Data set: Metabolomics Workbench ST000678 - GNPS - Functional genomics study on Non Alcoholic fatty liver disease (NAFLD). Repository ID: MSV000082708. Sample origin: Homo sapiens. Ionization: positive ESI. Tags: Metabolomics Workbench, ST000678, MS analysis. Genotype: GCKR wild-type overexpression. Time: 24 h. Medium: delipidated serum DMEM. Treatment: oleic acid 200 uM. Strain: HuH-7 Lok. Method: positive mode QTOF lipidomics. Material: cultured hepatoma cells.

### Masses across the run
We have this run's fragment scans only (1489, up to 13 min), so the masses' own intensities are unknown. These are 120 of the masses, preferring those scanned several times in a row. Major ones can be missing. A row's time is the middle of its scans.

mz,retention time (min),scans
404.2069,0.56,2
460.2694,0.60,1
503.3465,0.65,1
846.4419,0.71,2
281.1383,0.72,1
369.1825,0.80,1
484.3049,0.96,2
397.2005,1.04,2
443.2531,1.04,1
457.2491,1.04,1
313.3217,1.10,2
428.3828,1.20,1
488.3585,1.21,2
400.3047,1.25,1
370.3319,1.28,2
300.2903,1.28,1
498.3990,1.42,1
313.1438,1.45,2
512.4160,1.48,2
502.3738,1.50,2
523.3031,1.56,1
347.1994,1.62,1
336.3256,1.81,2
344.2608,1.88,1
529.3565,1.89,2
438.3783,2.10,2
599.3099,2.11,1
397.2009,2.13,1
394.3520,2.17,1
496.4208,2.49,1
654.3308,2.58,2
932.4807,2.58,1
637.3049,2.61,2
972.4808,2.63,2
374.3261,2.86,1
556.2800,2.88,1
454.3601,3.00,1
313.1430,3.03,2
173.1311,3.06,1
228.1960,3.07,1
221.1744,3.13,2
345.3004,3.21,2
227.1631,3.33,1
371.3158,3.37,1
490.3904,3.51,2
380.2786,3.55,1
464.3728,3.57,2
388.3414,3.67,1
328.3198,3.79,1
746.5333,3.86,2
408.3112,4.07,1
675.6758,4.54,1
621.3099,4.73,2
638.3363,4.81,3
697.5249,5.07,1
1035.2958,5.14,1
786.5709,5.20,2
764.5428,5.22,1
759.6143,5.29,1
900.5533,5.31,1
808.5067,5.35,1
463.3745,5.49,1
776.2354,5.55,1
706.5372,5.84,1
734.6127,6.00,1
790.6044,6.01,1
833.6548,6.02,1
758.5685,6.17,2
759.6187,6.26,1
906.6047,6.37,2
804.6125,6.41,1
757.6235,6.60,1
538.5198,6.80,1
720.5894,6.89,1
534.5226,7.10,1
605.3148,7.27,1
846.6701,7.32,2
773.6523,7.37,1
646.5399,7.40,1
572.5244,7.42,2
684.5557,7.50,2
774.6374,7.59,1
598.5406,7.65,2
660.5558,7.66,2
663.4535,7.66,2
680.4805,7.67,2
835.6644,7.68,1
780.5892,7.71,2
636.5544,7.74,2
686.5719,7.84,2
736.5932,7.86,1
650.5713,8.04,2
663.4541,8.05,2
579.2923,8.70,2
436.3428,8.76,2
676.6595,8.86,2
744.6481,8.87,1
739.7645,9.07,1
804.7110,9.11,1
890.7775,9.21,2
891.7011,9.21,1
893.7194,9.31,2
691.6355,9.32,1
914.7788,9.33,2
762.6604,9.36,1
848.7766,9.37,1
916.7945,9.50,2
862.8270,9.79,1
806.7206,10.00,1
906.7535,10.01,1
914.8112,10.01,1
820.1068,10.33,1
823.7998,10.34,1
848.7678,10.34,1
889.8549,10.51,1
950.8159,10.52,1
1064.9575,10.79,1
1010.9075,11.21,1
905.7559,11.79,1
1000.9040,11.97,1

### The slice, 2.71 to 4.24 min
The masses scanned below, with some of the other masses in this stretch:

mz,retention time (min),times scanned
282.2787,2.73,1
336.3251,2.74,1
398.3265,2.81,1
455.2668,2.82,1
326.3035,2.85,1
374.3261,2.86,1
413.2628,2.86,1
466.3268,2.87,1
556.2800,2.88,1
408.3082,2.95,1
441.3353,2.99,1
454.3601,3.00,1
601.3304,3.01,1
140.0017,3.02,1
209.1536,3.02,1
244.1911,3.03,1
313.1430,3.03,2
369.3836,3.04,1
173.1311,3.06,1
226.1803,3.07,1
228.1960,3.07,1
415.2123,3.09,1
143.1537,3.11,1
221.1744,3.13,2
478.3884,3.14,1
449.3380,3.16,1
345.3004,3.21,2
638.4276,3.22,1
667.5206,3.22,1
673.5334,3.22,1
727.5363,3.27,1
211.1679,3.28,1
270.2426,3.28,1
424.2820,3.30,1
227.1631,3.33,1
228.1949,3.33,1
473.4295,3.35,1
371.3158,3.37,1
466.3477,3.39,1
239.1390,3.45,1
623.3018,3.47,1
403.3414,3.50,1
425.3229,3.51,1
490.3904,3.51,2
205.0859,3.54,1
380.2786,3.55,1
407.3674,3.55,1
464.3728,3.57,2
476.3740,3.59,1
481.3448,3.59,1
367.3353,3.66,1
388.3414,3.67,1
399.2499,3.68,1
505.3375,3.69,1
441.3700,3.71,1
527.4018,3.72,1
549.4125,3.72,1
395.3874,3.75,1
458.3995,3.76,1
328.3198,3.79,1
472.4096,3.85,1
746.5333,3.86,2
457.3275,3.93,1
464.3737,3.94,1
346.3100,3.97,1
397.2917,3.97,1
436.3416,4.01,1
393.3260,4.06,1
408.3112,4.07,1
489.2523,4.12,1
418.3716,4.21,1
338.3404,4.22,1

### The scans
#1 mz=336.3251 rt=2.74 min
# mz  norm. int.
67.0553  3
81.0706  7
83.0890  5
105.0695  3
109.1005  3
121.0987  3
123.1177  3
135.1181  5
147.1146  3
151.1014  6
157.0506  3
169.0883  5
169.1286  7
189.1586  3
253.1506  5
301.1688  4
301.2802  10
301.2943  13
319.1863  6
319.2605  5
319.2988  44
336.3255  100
Best ion formula, uncertain: C22H42NO+.

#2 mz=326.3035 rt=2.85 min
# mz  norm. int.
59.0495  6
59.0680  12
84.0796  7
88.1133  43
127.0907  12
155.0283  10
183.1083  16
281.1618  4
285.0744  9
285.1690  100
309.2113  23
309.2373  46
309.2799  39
Small ions: 88.1133 C5H14N+, 84.0796 C5H10N+, 59.0495 C3H7O+.

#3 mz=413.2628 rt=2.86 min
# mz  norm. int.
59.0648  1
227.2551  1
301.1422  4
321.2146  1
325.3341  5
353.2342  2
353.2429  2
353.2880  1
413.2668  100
Ion formula C24H38NaO4+; adduct and structure open. A better scan would help confirm this.

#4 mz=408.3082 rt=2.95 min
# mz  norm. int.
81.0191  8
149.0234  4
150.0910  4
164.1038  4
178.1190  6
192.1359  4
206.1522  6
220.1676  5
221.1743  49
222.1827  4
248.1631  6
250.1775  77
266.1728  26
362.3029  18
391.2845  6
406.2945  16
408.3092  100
Best ion formula, uncertain: C24H42NO4+. A better scan would help confirm this.

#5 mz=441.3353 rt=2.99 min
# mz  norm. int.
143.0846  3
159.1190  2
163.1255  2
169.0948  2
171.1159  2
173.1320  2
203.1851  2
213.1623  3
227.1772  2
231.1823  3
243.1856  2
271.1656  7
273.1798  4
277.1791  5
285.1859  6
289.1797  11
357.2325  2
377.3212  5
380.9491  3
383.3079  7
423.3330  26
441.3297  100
Mass differences fit CH2O2 + H2O to 377.3212.

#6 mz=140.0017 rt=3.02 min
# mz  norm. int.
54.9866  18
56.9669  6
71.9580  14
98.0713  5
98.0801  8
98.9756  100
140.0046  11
Likely inorganic or metal-containing ion.

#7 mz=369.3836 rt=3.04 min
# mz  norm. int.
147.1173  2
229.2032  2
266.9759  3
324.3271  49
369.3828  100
Ion formula C23H49N2O+; adduct and structure open. A better scan would help confirm this.
Peaks:
m/z 147.1173 C11H15+
m/z 324.3271 C21H42NO+ loss of C2H7N
m/z 369.3828 precursor

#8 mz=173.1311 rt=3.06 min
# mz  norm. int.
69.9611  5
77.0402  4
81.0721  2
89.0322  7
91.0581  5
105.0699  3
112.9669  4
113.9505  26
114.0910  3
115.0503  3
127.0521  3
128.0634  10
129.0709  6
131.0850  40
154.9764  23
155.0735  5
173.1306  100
Mass differences fit C3H6 to 131.0850. Small ions: 105.0699 C8H9+.

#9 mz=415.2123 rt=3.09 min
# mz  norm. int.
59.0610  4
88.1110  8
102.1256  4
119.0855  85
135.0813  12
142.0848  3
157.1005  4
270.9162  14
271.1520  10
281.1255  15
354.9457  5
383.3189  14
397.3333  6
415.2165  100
Small ions: 135.0813 C9H11O+, 119.0855 C9H11+, 88.1110 C5H14N+.

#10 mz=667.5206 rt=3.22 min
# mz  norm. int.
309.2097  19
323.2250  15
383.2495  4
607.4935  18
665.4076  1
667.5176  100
Ranked ion formulas (unconfirmed): C36H77O6P2+, score 0.09.

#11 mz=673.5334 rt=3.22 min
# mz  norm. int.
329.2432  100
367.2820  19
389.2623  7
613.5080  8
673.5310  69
Ranked ion formulas (unconfirmed): C37H73N2O8+, score 0.09.

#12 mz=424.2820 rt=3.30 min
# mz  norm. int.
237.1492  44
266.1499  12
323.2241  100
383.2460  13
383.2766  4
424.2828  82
Ranked ion formulas (unconfirmed): C20H43NO6P+, score 0.40.

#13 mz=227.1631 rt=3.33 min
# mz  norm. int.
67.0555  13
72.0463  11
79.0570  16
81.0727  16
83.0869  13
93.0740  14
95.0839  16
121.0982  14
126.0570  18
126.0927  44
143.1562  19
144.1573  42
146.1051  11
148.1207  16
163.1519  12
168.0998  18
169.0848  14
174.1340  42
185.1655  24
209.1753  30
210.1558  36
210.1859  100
Best ion formula, uncertain: C13H23O3+. A better scan would help confirm this. Some main peaks are unassigned, so the spectrum may be mixed.

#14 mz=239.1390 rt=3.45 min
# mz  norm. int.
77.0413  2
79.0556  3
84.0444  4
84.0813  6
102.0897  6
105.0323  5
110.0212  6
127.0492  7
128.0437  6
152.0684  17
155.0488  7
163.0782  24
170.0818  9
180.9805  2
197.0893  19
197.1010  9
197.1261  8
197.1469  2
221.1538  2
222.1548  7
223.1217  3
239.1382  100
Best ion formula, uncertain: C12H19N2O3+. Another ion of the same compound would help confirm this.

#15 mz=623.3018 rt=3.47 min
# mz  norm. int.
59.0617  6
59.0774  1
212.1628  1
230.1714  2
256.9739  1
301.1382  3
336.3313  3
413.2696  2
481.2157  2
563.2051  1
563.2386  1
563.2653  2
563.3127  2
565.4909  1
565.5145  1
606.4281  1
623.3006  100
Best ion formula, uncertain: C30H48NaO12+. A better scan would help confirm this.

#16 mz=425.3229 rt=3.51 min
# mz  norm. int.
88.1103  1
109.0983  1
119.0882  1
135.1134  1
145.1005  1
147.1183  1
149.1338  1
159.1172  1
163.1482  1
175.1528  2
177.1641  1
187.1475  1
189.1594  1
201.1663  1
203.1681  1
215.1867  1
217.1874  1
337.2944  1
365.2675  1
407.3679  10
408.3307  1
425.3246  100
Ion formula C23H46NaO5+; adduct and structure open. Another ion of the same compound would help confirm this.

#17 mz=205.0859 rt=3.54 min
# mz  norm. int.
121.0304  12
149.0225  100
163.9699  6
Likely Monobutyl phthalate, CCCCOC(=O)c1ccccc1C(=O)O or a close isomer (C12H14O4, [M+H-H2O]+). Class: Benzene and substituted derivatives.
Chance of each structure for C12H14O4 [M+H-H2O]+:
Monobutyl phthalate, CCCCOC(=O)c1ccccc1C(=O)O 0.39
other 0.61
Peaks:
m/z 149.0225 C8H5O3+ loss of C4H8

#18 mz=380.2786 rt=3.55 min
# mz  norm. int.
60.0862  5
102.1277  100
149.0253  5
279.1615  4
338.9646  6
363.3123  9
Small ions: 102.1277 C6H16N+. Ranked ion formulas (unconfirmed): C22H38NO4+, score 0.28.

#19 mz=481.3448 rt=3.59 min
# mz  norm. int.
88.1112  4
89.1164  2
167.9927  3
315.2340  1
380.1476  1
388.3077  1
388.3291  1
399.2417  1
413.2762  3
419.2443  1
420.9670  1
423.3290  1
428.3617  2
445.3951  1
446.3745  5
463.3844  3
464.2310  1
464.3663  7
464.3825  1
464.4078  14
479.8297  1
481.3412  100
Best ion formula, uncertain: C30H50KO2+. Another ion of the same compound would help confirm this.

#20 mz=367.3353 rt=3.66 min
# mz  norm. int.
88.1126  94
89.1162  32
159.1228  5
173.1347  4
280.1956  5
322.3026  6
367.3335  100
Small ions: 159.1228 C6H15N4O+, 88.1126 C5H14N+.

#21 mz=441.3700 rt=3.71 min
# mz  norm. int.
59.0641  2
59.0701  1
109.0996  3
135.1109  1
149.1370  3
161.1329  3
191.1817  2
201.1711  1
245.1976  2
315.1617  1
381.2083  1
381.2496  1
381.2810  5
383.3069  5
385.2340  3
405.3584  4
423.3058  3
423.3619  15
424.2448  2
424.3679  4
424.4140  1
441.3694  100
Best ion formula, uncertain: C30H49O2+.

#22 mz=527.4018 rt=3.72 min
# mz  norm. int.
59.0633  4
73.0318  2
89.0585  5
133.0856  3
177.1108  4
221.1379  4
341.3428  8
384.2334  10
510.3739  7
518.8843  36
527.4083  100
Mass differences fit NH3 to 510.3739. Small ions: 89.0585 C4H9O2+.

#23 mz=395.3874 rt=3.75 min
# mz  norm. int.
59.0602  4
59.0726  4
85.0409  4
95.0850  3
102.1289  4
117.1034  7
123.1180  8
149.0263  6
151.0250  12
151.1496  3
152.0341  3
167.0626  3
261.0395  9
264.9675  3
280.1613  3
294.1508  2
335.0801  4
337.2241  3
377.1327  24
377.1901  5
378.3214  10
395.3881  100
Small ions: 123.1180 C9H15+, 117.1034 C5H13N2O+, 102.1289 C6H16N+, 85.0409 C3H5N2O+, 59.0602 C2H7N2+.

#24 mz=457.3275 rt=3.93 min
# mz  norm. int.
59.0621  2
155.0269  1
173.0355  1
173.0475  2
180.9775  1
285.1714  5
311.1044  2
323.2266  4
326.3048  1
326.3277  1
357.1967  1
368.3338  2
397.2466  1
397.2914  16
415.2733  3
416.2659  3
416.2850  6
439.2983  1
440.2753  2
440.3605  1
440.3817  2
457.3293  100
Best ion formula, uncertain: C27H46NaO4+. Another ion of the same compound would help confirm this.

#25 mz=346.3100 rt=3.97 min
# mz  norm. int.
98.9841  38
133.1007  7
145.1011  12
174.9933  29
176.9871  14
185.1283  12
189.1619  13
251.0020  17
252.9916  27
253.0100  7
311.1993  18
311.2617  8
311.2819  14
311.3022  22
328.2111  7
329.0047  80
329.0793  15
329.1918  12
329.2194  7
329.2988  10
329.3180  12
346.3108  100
Small ions: 145.1011 C11H13+, 133.1007 C10H13+.

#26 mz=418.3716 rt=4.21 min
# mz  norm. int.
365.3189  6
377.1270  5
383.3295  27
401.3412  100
Tentatively 7-Oxocholesterol, CC(C)CCCC(C)C1CCC2C3C(=O)C=C4CC(O)CCC4(C)C3CCC12C (C27H44O2, [M+NH4]+). Class: Steroids and steroid derivatives.
Chance of each structure for C27H44O2 [M+NH4]+:
7-Oxocholesterol, CC(C)CCCC(C)C1CCC2C3C(=O)C=C4CC(O)CCC4(C)C3CCC12C 0.52
CC(C)CCCC(C)C1CCC2C3CC(O)C4=CC(=O)CCC4(C)C3CCC12C 0.11
CC(C)CCCC(C)C1CCC2C3CCC45OC4C(=O)CCC5(C)C3CCC12C 0.06
CC(C)CCCC(C)C1CCC2C3CC(O)=C4CC5OC5CC4(C)C3CCC12C 0.03
other 0.28
Peaks:
m/z 365.3189 C27H41+ loss of 2 H2O + NH3
m/z 383.3295 C27H43O+ loss of H2O + NH3
m/z 401.3412 C27H45O2+ loss of NH3

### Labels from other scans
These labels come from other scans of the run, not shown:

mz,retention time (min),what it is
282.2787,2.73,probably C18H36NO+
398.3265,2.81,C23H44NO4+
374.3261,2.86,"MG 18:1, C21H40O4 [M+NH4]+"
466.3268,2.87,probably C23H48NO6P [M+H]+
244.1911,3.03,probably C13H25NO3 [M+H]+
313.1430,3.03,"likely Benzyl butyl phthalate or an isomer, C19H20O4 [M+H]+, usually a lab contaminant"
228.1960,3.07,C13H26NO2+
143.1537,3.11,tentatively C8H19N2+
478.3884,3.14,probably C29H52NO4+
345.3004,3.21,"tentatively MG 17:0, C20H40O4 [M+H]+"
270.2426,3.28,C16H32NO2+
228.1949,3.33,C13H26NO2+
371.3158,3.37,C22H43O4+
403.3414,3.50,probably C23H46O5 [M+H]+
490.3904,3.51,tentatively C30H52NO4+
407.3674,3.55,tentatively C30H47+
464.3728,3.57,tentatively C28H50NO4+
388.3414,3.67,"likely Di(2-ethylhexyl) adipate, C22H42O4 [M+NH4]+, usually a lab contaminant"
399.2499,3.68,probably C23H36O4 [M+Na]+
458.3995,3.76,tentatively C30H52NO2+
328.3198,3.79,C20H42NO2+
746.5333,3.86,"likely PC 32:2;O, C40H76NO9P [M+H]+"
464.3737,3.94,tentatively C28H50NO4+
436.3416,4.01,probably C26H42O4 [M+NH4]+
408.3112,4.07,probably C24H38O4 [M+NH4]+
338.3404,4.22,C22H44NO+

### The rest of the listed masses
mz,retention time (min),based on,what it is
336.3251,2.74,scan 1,tentatively C22H42NO+
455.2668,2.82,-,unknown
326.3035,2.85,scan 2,unknown
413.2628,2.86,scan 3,probably C24H38NaO4+
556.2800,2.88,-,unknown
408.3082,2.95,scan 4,tentatively C24H42NO4+
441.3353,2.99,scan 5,unknown
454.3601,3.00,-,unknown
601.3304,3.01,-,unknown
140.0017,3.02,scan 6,probably an inorganic or metal-containing ion
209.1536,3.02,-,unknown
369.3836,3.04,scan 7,probably C23H49N2O+
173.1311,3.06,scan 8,unknown
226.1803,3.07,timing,probably [M+H-H2O]+ of the molecule that gives 244.1911 (C13H25NO3)
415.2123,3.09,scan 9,unknown
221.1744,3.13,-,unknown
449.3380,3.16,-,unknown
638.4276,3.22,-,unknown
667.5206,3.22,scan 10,unknown
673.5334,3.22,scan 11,unknown
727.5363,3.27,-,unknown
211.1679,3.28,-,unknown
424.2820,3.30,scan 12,unknown
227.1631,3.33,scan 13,tentatively C13H23O3+ (the spectrum may be mixed)
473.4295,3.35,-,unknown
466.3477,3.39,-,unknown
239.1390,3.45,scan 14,tentatively C12H19N2O3+
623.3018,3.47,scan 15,tentatively C30H48NaO12+
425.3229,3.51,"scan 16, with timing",probably [M+Na]+ of the molecule that gives 403.3414 (C23H46O5)
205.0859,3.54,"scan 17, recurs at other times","likely Monobutyl phthalate or an isomer, C12H14O4 [M+H-H2O]+, usually a lab contaminant (perhaps background, or a peak's tail)"
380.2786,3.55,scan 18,unknown
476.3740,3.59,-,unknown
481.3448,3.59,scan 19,tentatively C30H50KO2+
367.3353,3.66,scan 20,unknown
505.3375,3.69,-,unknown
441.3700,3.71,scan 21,tentatively C30H49O2+
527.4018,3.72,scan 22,unknown
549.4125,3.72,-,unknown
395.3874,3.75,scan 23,unknown
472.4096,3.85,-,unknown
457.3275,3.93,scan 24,tentatively C27H46NaO4+
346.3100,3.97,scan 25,unknown
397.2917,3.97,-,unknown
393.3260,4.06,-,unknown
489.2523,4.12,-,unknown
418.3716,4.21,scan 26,"tentatively 7-Oxocholesterol, C27H44O2 [M+NH4]+"

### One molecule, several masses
- At 3.03 min, 2 masses probably come from one molecule, C13H25NO3: 244.1911 [M+H]+ and 226.1803 [M+H-H2O]+.
- At 3.50 min, 2 masses probably come from one molecule, C23H46O5: 403.3414 [M+H]+ and 425.3229 [M+Na]+.